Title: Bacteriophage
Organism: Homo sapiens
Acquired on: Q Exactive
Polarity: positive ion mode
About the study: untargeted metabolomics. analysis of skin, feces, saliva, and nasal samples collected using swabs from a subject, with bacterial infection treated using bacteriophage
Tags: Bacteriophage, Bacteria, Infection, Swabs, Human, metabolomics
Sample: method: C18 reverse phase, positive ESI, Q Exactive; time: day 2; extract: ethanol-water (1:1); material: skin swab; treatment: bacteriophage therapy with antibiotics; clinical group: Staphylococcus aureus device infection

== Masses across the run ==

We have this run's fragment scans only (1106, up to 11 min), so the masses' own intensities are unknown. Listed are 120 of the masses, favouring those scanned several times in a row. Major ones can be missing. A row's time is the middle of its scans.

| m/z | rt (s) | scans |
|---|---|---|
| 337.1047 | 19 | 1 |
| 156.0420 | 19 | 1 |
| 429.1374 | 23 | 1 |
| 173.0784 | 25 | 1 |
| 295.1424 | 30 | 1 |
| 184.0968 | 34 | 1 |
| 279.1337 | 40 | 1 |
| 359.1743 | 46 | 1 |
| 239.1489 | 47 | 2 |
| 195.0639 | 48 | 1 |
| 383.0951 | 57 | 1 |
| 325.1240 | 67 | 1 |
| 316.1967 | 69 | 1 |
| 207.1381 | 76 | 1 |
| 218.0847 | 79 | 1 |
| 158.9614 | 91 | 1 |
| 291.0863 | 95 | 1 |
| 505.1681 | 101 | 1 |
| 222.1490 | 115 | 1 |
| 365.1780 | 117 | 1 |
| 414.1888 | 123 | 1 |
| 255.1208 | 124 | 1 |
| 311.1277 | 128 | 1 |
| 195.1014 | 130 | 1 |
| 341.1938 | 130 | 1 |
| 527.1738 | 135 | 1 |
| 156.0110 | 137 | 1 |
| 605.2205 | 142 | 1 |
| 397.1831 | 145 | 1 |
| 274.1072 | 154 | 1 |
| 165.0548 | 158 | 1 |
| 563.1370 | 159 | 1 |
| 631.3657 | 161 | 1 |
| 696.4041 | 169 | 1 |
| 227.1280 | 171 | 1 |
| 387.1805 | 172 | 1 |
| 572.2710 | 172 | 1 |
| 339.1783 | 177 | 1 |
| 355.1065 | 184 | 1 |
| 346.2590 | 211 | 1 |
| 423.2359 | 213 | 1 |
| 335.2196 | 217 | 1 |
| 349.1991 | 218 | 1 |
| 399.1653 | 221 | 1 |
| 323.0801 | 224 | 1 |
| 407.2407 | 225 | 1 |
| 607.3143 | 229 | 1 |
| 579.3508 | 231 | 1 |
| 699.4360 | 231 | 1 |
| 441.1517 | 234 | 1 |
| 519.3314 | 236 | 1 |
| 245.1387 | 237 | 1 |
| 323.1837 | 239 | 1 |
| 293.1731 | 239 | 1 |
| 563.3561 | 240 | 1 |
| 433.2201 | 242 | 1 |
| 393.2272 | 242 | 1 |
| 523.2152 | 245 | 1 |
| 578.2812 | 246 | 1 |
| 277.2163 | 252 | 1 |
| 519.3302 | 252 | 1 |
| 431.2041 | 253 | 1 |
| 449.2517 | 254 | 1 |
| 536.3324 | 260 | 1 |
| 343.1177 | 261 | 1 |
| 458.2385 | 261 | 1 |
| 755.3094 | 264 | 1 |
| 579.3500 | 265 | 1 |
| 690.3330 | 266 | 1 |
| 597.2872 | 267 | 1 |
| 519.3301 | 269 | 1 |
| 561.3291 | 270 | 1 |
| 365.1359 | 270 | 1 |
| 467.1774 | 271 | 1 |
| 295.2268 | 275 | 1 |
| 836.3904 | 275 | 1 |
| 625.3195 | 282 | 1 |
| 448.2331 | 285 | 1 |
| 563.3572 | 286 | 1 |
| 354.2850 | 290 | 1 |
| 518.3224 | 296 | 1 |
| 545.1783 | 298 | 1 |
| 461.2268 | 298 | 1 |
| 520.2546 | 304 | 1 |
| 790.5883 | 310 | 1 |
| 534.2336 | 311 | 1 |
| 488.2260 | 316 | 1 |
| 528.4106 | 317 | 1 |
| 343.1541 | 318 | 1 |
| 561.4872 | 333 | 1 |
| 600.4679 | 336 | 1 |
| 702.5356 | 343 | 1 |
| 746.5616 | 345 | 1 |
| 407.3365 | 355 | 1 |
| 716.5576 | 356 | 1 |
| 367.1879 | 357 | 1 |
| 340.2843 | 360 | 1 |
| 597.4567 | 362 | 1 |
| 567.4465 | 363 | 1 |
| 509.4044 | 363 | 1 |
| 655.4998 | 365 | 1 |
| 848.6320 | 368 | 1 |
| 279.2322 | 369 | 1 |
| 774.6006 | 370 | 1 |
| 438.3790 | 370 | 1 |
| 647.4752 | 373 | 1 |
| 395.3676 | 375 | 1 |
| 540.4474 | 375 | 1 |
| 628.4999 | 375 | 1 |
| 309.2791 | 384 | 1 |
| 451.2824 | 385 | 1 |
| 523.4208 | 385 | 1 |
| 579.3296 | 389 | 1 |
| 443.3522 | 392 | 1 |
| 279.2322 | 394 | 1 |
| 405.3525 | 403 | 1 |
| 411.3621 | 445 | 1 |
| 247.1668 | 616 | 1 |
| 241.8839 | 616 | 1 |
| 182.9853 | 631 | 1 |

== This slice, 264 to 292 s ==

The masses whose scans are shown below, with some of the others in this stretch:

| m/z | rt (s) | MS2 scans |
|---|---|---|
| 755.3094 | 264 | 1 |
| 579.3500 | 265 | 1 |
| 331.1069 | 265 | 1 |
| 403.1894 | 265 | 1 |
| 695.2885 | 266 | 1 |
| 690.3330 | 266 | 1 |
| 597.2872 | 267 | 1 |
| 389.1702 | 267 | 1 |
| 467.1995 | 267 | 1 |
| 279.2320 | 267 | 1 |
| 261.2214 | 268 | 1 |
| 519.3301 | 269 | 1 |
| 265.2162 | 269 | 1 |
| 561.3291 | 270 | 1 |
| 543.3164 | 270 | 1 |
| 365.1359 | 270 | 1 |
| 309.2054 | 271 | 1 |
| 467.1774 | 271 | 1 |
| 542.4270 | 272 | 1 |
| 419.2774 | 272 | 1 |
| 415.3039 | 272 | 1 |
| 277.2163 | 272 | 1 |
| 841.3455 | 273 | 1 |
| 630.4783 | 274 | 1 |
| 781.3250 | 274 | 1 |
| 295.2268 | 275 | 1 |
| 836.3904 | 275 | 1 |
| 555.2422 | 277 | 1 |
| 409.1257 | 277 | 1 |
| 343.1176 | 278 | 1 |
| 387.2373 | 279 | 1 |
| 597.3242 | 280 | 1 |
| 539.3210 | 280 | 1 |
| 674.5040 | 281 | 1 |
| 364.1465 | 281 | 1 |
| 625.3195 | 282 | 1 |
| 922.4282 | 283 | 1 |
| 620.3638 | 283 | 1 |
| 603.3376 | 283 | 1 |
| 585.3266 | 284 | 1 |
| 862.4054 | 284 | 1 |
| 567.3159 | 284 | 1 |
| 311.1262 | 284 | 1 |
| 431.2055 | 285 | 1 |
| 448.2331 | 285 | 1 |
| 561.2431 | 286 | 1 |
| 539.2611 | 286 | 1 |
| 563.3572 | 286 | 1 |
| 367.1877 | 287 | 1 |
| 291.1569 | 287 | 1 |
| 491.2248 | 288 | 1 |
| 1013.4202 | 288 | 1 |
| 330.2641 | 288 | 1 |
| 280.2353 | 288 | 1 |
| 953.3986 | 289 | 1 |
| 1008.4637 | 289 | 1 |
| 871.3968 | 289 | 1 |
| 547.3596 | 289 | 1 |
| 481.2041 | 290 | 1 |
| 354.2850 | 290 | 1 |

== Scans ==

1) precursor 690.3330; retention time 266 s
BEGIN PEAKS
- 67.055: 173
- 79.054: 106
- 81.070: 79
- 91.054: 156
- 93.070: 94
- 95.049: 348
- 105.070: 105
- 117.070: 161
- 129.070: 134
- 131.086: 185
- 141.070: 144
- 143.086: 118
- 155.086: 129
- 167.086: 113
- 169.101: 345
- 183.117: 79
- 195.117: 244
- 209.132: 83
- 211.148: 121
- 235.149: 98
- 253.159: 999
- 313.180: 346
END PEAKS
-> C32H52NO15+; most likely C32H48O15 as [M+NH4]+. No structure assigned.
Assigned peaks:
67.055: C5H7+
79.054: C6H7+
81.070: C6H9+
91.054: C7H7+
93.070: C7H9+
95.049: C6H7O+
105.070: C8H9+
117.070: C9H9+
129.070: C10H9+
131.086: C10H11+
141.070: C11H9+
143.086: C11H11+
155.086: C12H11+
167.086: C13H11+
169.101: C13H13+
183.117: C14H15+
195.117: C15H15+
209.132: C16H17+
211.148: C16H19+
235.149: C18H19+
253.159: C18H21O+
313.180: C20H25O3+

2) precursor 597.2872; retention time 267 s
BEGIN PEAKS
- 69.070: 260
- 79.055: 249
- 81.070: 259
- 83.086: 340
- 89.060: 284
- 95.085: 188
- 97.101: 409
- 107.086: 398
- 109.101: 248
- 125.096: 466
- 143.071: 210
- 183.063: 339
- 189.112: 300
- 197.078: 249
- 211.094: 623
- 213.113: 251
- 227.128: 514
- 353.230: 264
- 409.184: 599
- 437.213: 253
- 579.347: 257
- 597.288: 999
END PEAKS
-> Tentative composition C28H46NaO12+.
Assigned peaks:
69.070: C5H9+
79.055: C6H7+
81.070: C6H9+
83.086: C6H11+
89.060: C4H9O2+
95.085: C7H11+
97.101: C7H13+
107.086: C8H11+
109.101: C8H13+
125.096: C8H13O+
143.071: C7H11O3+
183.063: C7H12NaO4+
189.112: C9H17O4+
197.078: C8H14NaO4+
211.094: C9H16NaO4+
213.113: C11H17O4+
227.128: C12H19O4+
353.230: C18H34NaO5+
409.184: C19H30NaO8+ (loss of C9H16O4)
597.288: C28H46NaO12+ (precursor)

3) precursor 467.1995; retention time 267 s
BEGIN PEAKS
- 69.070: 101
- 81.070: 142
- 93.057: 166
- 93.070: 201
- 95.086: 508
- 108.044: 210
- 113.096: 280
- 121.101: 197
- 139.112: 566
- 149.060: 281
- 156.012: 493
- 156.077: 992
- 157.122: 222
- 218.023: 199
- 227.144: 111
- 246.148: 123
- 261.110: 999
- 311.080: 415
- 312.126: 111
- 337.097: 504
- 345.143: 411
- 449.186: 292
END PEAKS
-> Small ions: 157.122 C9H17O2+, 156.077 C6H10N3O2+, 139.112 C9H15O+, 121.101 C9H13+, 113.096 C7H13O+, 108.044 C6H6NO+, 95.086 C7H11+, 93.070 C7H9+, 81.070 C6H9+, 69.070 C5H9+.

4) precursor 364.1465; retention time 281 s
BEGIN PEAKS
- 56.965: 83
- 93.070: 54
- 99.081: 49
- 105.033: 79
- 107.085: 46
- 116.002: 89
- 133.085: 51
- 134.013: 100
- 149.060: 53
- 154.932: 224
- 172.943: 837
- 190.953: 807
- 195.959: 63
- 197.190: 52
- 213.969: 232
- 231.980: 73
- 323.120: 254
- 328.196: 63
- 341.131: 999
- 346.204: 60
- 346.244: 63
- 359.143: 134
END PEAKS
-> Likely metal adduct ion.

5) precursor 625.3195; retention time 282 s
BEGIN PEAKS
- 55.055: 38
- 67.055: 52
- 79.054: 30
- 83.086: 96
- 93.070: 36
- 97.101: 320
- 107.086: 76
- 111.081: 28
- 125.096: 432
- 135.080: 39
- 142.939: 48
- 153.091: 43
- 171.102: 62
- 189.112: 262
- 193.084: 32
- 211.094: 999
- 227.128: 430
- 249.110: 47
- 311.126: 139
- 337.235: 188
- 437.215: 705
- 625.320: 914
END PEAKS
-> Tentative composition C30H50NaO12+.
Assigned peaks:
67.055: C5H7+
83.086: C6H11+
97.101: C7H13+
107.086: C8H11+
125.096: C8H13O+
153.091: C9H13O2+
171.102: C9H15O3+
189.112: C9H17O4+
211.094: C9H16NaO4+
227.128: C12H19O4+
249.110: C12H18NaO4+
337.235: C18H34NaO4+
437.215: C21H34NaO8+ (loss of C9H16O4)
625.320: C30H50NaO12+ (precursor)

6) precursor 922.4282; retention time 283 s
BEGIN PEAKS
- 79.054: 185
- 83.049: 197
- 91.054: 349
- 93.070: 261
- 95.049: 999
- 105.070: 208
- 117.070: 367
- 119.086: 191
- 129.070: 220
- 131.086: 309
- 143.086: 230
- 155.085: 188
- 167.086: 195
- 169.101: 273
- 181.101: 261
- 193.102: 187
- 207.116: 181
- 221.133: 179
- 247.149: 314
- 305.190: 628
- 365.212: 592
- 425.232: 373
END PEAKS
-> Small ions: 169.101 C13H13+, 155.085 C12H11+, 143.086 C11H11+, 131.086 C10H11+, 129.070 C10H9+, 119.086 C9H11+, 117.070 C9H9+, 105.070 C8H9+, 95.049 C6H7O+, 93.070 C7H9+, 91.054 C7H7+, 83.049 C5H7O+, 79.054 C6H7+.

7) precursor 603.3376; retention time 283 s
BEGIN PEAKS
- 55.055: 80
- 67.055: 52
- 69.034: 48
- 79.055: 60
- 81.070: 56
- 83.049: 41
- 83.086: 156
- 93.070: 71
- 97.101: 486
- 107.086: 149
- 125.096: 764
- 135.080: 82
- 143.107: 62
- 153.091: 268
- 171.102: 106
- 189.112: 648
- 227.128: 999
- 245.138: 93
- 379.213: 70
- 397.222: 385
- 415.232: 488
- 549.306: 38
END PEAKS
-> Tentative composition C30H51O12+.
Assigned peaks:
55.055: C4H7+
67.055: C5H7+
69.034: C4H5O+
79.055: C6H7+
81.070: C6H9+
83.049: C5H7O+
83.086: C6H11+
93.070: C7H9+
97.101: C7H13+
107.086: C8H11+
125.096: C8H13O+
135.080: C9H11O+
143.107: C8H15O2+
153.091: C9H13O2+
171.102: C9H15O3+
189.112: C9H17O4+
227.128: C12H19O4+
245.138: C12H21O5+
379.213: C21H31O6+
397.222: C21H33O7+
415.232: C21H35O8+ (loss of C9H16O4)

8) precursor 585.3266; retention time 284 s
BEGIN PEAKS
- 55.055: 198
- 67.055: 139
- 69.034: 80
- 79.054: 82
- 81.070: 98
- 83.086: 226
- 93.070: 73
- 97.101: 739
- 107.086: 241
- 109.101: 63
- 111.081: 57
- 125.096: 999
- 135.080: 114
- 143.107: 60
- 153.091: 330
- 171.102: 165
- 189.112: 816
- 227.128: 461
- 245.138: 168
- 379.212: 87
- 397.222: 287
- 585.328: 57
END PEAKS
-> Tentative composition C30H49O11+.
Assigned peaks:
55.055: C4H7+
67.055: C5H7+
69.034: C4H5O+
79.054: C6H7+
81.070: C6H9+
83.086: C6H11+
93.070: C7H9+
97.101: C7H13+
107.086: C8H11+
109.101: C8H13+
111.081: C7H11O+
125.096: C8H13O+
135.080: C9H11O+
143.107: C8H15O2+
153.091: C9H13O2+
171.102: C9H15O3+
189.112: C9H17O4+
227.128: C12H19O4+
245.138: C12H21O5+
379.212: C21H31O6+
397.222: C21H33O7+ (loss of C9H16O4)
585.328: C30H49O11+ (precursor)

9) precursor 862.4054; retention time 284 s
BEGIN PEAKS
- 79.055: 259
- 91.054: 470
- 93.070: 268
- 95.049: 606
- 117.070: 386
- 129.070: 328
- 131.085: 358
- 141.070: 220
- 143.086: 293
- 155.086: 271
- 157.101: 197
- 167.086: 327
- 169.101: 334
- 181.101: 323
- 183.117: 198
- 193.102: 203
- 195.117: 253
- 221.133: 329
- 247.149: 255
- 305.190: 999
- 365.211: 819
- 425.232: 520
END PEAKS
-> Small ions: 169.101 C13H13+, 157.101 C12H13+, 155.086 C12H11+, 143.086 C11H11+, 141.070 C11H9+, 131.085 C10H11+, 129.070 C10H9+, 117.070 C9H9+, 95.049 C6H7O+, 93.070 C7H9+, 91.054 C7H7+, 79.055 C6H7+.

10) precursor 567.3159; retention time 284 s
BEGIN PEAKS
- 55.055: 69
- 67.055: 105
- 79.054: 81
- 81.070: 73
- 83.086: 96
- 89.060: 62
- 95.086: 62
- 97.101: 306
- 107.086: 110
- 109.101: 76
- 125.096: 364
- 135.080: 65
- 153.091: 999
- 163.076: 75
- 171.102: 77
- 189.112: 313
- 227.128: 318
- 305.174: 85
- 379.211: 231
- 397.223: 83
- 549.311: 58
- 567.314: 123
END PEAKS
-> Tentative composition C30H47O10+. Another ion of the same compound would help confirm this.
Assigned peaks:
55.055: C4H7+
67.055: C5H7+
79.054: C6H7+
81.070: C6H9+
83.086: C6H11+
89.060: C4H9O2+
95.086: C7H11+
97.101: C7H13+
107.086: C8H11+
109.101: C8H13+
125.096: C8H13O+
135.080: C9H11O+
153.091: C9H13O2+
163.076: C10H11O2+
171.102: C9H15O3+
189.112: C9H17O4+
227.128: C12H19O4+
379.211: C21H31O6+ (loss of C9H16O4)
397.223: C21H33O7+ (loss of C9H14O3)
567.314: C30H47O10+ (precursor)

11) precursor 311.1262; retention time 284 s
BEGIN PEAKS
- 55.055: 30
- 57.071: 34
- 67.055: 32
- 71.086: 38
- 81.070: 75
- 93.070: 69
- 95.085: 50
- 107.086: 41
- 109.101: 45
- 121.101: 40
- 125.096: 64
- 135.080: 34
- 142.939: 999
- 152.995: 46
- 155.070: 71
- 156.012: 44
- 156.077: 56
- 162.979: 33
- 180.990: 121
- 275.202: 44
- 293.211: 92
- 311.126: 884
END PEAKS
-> Small ions: 156.077 C6H10N3O2+, 155.070 C8H11O3+, 125.096 C8H13O+, 95.085 C7H11+, 93.070 C7H9+, 81.070 C6H9+.

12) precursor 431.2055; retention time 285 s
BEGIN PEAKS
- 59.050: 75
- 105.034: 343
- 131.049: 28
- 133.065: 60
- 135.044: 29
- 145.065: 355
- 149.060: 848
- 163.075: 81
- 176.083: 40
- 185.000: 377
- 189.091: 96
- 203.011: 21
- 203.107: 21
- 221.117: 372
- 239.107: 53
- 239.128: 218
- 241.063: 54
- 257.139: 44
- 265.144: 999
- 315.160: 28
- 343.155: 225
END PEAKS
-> Tentative composition C24H31O7+. Another ion of the same compound would help confirm this.
Assigned peaks:
59.050: C3H7O+
105.034: C7H5O+
133.065: C9H9O+
145.065: C10H9O+
149.060: C9H9O2+
163.075: C10H11O2+
189.091: C12H13O2+
221.117: C13H17O3+
239.107: C16H15O2+ (loss of C8H16O5)
239.128: C13H19O4+ (loss of C11H12O3)
257.139: C13H21O5+ (loss of C11H10O2)
265.144: C15H21O4+ (loss of C9H10O3)
343.155: C20H23O5+ (loss of C4H8O2)

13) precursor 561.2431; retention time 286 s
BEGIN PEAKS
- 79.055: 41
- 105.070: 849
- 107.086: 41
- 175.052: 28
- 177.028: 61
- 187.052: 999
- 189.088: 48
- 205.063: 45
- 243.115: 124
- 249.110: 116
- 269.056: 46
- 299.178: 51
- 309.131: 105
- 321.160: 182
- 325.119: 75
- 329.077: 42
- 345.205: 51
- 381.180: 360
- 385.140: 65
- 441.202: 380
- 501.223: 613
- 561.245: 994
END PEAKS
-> Precursor loses C2H4O2 to 501.223, C6H12O6 to 381.180. Small ions: 105.070 C8H9+.

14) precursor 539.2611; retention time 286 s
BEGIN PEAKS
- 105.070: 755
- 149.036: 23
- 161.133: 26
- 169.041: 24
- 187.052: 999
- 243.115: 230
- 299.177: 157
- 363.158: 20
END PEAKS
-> Tentative formulas, best first: C29H40NaO8+ 0.48. Small ions: 105.070 C8H9+.

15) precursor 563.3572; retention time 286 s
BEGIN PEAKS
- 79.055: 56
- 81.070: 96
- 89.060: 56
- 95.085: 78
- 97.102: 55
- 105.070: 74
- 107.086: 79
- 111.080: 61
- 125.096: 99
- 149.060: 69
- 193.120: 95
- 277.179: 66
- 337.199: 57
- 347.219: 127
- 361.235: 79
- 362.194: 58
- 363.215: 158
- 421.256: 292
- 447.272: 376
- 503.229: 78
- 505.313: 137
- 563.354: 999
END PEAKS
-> C30H52NaO8+; most likely C30H52O8 as [M+Na]+. No structure assigned. A better scan would help confirm this.
Candidates for C30H52O8 [M+Na]+, with the chance of each:
CC(C)(O)C=CCC(C)(O)C1CCC(C)(C2CCC(C3(C)CCC(C(C)(O)CC=CC(C)(C)OO)O3)O2)O1 (0.17)
none of these (0.83)
Assigned peaks:
79.055: C6H7+
81.070: C6H9+
95.085: C7H11+
97.102: C7H13+
105.070: C8H9+
107.086: C8H11+
111.080: C7H11O+
125.096: C8H13O+
149.060: C9H9O2+
193.120: C10H18NaO2+
277.179: C17H25O3+
337.199: C17H30NaO5+
347.219: C19H32NaO4+
361.235: C20H34NaO4+
363.215: C19H32NaO5+
421.256: C22H38NaO6+ (loss of C8H14O2)
447.272: C24H40NaO6+ (loss of C6H12O2)
505.313: C27H46NaO7+ (loss of C3H6O)
563.354: C30H52NaO8+ (precursor)

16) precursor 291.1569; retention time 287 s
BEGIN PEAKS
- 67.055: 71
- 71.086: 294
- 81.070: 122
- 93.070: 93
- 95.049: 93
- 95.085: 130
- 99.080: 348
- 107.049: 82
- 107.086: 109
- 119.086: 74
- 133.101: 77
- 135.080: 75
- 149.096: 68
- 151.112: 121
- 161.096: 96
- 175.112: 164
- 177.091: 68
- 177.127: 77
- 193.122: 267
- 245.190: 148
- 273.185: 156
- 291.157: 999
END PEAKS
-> C15H24NaO4+; most likely C15H24O4 as [M+Na]+. No structure assigned.
Assigned peaks:
67.055: C5H7+
71.086: C5H11+
81.070: C6H9+
93.070: C7H9+ (loss of C8H15NaO4)
95.049: C6H7O+ (loss of C9H17NaO3)
95.085: C7H11+ (loss of C8H13NaO4)
99.080: C6H11O+ (loss of C9H13NaO3)
107.049: C7H7O+ (loss of C8H17NaO3)
107.086: C8H11+ (loss of C7H13NaO4)
119.086: C9H11+ (loss of C6H13NaO4)
133.101: C10H13+ (loss of C5H11NaO4)
135.080: C9H11O+ (loss of C6H13NaO3)
149.096: C10H13O+ (loss of C5H11NaO3)
151.112: C10H15O+ (loss of C5H9NaO3)
161.096: C11H13O+
175.112: C12H15O+
177.091: C11H13O2+
177.127: C12H17O+ (loss of C3H7NaO3)
193.122: C12H17O2+ (loss of C3H7NaO2)
291.157: C15H24NaO4+ (precursor)

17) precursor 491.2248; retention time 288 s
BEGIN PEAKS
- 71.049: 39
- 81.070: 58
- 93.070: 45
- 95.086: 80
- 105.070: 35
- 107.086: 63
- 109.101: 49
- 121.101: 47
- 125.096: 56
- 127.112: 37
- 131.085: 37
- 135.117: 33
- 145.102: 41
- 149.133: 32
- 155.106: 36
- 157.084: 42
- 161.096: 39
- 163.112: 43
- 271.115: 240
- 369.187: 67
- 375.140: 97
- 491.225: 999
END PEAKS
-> C24H36NaO9+; most likely C24H36O9 as [M+Na]+. No structure assigned.
Assigned peaks:
71.049: C4H7O+
81.070: C6H9+
93.070: C7H9+
95.086: C7H11+
105.070: C8H9+
107.086: C8H11+
109.101: C8H13+
121.101: C9H13+
125.096: C8H13O+
127.112: C8H15O+
131.085: C10H11+
135.117: C10H15+
145.102: C11H13+
149.133: C11H17+
155.106: C9H15O2+
157.084: C6H14NaO3+
161.096: C11H13O+
163.112: C11H15O+
271.115: C11H20NaO6+
491.225: C24H36NaO9+ (precursor)

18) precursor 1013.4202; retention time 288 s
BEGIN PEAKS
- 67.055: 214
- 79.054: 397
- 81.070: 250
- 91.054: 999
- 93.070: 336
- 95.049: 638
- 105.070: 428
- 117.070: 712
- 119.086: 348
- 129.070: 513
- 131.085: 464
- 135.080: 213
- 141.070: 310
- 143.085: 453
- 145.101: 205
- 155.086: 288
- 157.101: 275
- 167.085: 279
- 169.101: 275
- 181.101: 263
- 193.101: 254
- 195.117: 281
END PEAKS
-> Small ions: 169.101 C13H13+, 157.101 C12H13+, 155.086 C12H11+, 145.101 C11H13+, 143.085 C11H11+, 141.070 C11H9+, 135.080 C9H11O+, 131.085 C10H11+, 129.070 C10H9+, 119.086 C9H11+, 117.070 C9H9+, 105.070 C8H9+, 95.049 C6H7O+, 93.070 C7H9+, 91.054 C7H7+, 81.070 C6H9+, 79.054 C6H7+, 67.055 C5H7+.

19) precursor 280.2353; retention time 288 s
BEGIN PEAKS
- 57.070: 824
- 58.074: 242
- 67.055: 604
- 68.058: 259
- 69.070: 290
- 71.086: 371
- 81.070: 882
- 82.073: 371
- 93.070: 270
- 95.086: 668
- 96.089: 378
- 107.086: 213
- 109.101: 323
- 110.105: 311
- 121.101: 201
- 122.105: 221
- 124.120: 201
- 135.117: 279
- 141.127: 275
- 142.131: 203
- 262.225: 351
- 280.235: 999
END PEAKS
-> The ion is C18H31O2+. The selected precursor is its M+1 isotope peak.

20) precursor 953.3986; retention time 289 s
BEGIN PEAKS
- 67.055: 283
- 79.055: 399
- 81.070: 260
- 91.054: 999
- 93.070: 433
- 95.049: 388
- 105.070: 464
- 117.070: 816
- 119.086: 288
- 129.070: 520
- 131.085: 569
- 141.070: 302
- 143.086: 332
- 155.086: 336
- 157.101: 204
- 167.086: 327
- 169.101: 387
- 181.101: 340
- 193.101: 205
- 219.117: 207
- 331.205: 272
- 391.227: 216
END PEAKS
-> Small ions: 169.101 C13H13+, 167.086 C13H11+, 157.101 C12H13+, 155.086 C12H11+, 143.086 C11H11+, 141.070 C11H9+, 131.085 C10H11+, 129.070 C10H9+, 119.086 C9H11+, 117.070 C9H9+, 105.070 C8H9+, 95.049 C6H7O+, 93.070 C7H9+, 91.054 C7H7+, 81.070 C6H9+, 79.055 C6H7+, 67.055 C5H7+.

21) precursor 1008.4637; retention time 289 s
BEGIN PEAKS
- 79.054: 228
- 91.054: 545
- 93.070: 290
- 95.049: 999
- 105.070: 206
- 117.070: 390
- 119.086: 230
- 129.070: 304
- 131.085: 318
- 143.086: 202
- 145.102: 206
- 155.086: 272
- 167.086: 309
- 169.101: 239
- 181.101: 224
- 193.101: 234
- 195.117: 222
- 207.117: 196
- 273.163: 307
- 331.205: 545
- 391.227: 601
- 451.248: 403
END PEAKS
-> Small ions: 169.101 C13H13+, 155.086 C12H11+, 145.102 C11H13+, 143.086 C11H11+, 131.085 C10H11+, 129.070 C10H9+, 119.086 C9H11+, 117.070 C9H9+, 105.070 C8H9+, 95.049 C6H7O+, 93.070 C7H9+, 91.054 C7H7+, 79.054 C6H7+.

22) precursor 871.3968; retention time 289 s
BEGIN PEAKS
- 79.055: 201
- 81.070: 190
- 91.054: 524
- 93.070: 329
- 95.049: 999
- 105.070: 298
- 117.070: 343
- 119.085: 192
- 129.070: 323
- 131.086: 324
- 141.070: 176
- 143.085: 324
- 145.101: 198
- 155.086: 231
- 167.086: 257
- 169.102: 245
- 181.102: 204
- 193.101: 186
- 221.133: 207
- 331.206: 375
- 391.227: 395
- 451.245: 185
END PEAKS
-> Small ions: 169.102 C13H13+, 167.086 C13H11+, 155.086 C12H11+, 145.101 C11H13+, 143.085 C11H11+, 141.070 C11H9+, 131.086 C10H11+, 129.070 C10H9+, 119.085 C9H11+, 117.070 C9H9+, 105.070 C8H9+, 95.049 C6H7O+, 93.070 C7H9+, 91.054 C7H7+, 81.070 C6H9+, 79.055 C6H7+.

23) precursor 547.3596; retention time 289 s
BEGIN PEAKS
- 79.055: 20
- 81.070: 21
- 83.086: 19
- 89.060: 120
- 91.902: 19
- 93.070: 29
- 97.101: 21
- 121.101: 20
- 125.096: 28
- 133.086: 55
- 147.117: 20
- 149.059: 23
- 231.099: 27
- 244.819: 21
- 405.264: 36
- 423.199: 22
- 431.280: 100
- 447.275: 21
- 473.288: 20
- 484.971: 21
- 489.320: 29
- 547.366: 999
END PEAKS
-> Tentative formulas, best first: C27H51N2O9+ 0.11. Small ions: 147.117 C11H15+, 133.086 C6H13O3+, 125.096 C8H13O+, 121.101 C9H13+, 97.101 C7H13+, 93.070 C7H9+, 89.060 C4H9O2+, 83.086 C6H11+, 81.070 C6H9+, 79.055 C6H7+.

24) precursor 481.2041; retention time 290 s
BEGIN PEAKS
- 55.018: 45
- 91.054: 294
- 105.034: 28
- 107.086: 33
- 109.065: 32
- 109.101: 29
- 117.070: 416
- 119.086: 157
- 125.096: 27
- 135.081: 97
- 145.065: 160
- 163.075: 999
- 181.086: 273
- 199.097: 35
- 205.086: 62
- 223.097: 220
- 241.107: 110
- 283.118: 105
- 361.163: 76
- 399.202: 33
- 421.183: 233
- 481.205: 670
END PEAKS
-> Tentative composition C22H34NaO10+. This spectrum alone may not be enough to confirm it.
Assigned peaks:
55.018: C3H3O+
91.054: C7H7+
117.070: C9H9+
119.086: C9H11+
135.081: C9H11O+
145.065: C10H9O+
163.075: C10H11O2+
181.086: C10H13O3+
205.086: C12H13O3+
223.097: C12H15O4+
241.107: C12H17O5+
283.118: C14H19O6+ (loss of C8H15NaO4)
361.163: C18H26NaO6+ (loss of C4H8O4)
421.183: C20H30NaO8+ (loss of C2H4O2)
481.205: C22H34NaO10+ (precursor)

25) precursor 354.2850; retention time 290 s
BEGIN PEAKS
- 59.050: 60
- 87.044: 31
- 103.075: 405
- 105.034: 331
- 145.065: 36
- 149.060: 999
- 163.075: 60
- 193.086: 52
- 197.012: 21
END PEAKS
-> Tentative composition C17H40NO6+.

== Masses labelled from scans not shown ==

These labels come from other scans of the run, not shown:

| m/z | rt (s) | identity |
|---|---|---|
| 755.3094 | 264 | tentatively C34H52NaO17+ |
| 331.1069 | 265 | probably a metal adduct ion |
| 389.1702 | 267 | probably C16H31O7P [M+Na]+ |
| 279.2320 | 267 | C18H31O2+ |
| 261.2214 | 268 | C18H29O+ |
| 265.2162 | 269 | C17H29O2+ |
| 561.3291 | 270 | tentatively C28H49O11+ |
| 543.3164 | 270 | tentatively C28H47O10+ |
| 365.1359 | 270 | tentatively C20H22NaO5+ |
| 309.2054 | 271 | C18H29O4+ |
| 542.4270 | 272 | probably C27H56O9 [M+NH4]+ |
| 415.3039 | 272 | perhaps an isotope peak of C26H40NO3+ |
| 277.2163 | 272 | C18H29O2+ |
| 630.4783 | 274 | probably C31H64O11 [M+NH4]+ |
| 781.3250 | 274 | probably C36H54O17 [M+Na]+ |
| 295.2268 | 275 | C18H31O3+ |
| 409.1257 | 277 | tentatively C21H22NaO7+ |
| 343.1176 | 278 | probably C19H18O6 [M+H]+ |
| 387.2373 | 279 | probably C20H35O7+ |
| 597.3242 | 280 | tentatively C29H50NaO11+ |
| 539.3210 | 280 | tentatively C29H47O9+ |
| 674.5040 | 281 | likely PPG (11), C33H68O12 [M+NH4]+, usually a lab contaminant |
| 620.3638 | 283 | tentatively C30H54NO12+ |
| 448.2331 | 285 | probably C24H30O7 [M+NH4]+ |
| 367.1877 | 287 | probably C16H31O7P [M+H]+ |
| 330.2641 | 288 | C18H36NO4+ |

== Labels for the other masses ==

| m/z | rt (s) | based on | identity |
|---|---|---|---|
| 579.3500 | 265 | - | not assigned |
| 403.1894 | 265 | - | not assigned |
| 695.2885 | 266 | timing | probably [M+Na]+ of the molecule that gives 690.3330 (C32H48O15) |
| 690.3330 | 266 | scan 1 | probably C32H48O15 [M+NH4]+ |
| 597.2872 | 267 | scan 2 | tentatively C28H46NaO12+ |
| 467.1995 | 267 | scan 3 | not assigned |
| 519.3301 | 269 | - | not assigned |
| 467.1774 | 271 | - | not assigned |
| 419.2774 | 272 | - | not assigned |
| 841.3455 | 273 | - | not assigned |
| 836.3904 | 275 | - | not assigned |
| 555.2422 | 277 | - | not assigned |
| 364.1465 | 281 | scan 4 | probably a metal adduct ion |
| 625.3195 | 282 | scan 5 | tentatively C30H50NaO12+ |
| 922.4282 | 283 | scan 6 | not assigned |
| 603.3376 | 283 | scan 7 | tentatively C30H51O12+ |
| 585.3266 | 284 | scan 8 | tentatively C30H49O11+ |
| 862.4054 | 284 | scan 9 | not assigned |
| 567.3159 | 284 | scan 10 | tentatively C30H47O10+ |
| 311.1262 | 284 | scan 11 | not assigned |
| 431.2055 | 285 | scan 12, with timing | probably [M+H]+ of the molecule that gives 448.2331 (C24H30O7) |
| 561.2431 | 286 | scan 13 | not assigned |
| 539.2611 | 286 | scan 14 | not assigned |
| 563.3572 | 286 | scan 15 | probably C30H52O8 [M+Na]+ |
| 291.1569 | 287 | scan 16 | probably C15H24O4 [M+Na]+ |
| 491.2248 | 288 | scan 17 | probably C24H36O9 [M+Na]+ |
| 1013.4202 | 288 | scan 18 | not assigned |
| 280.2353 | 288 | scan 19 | perhaps an isotope peak of C18H31O2+ |
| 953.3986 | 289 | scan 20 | not assigned |
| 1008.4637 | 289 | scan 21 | not assigned |
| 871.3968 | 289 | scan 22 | not assigned |
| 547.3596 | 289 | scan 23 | not assigned |
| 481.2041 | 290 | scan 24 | tentatively C22H34NaO10+ |
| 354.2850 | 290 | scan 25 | tentatively C17H40NO6+ |

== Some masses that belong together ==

- At 266 s, 2 masses probably come from one molecule, C32H48O15: 690.3330 [M+NH4]+ and 695.2885 [M+Na]+.
- At 285 s, 2 masses probably come from one molecule, C24H30O7: 448.2331 [M+NH4]+ and 431.2055 [M+H]+.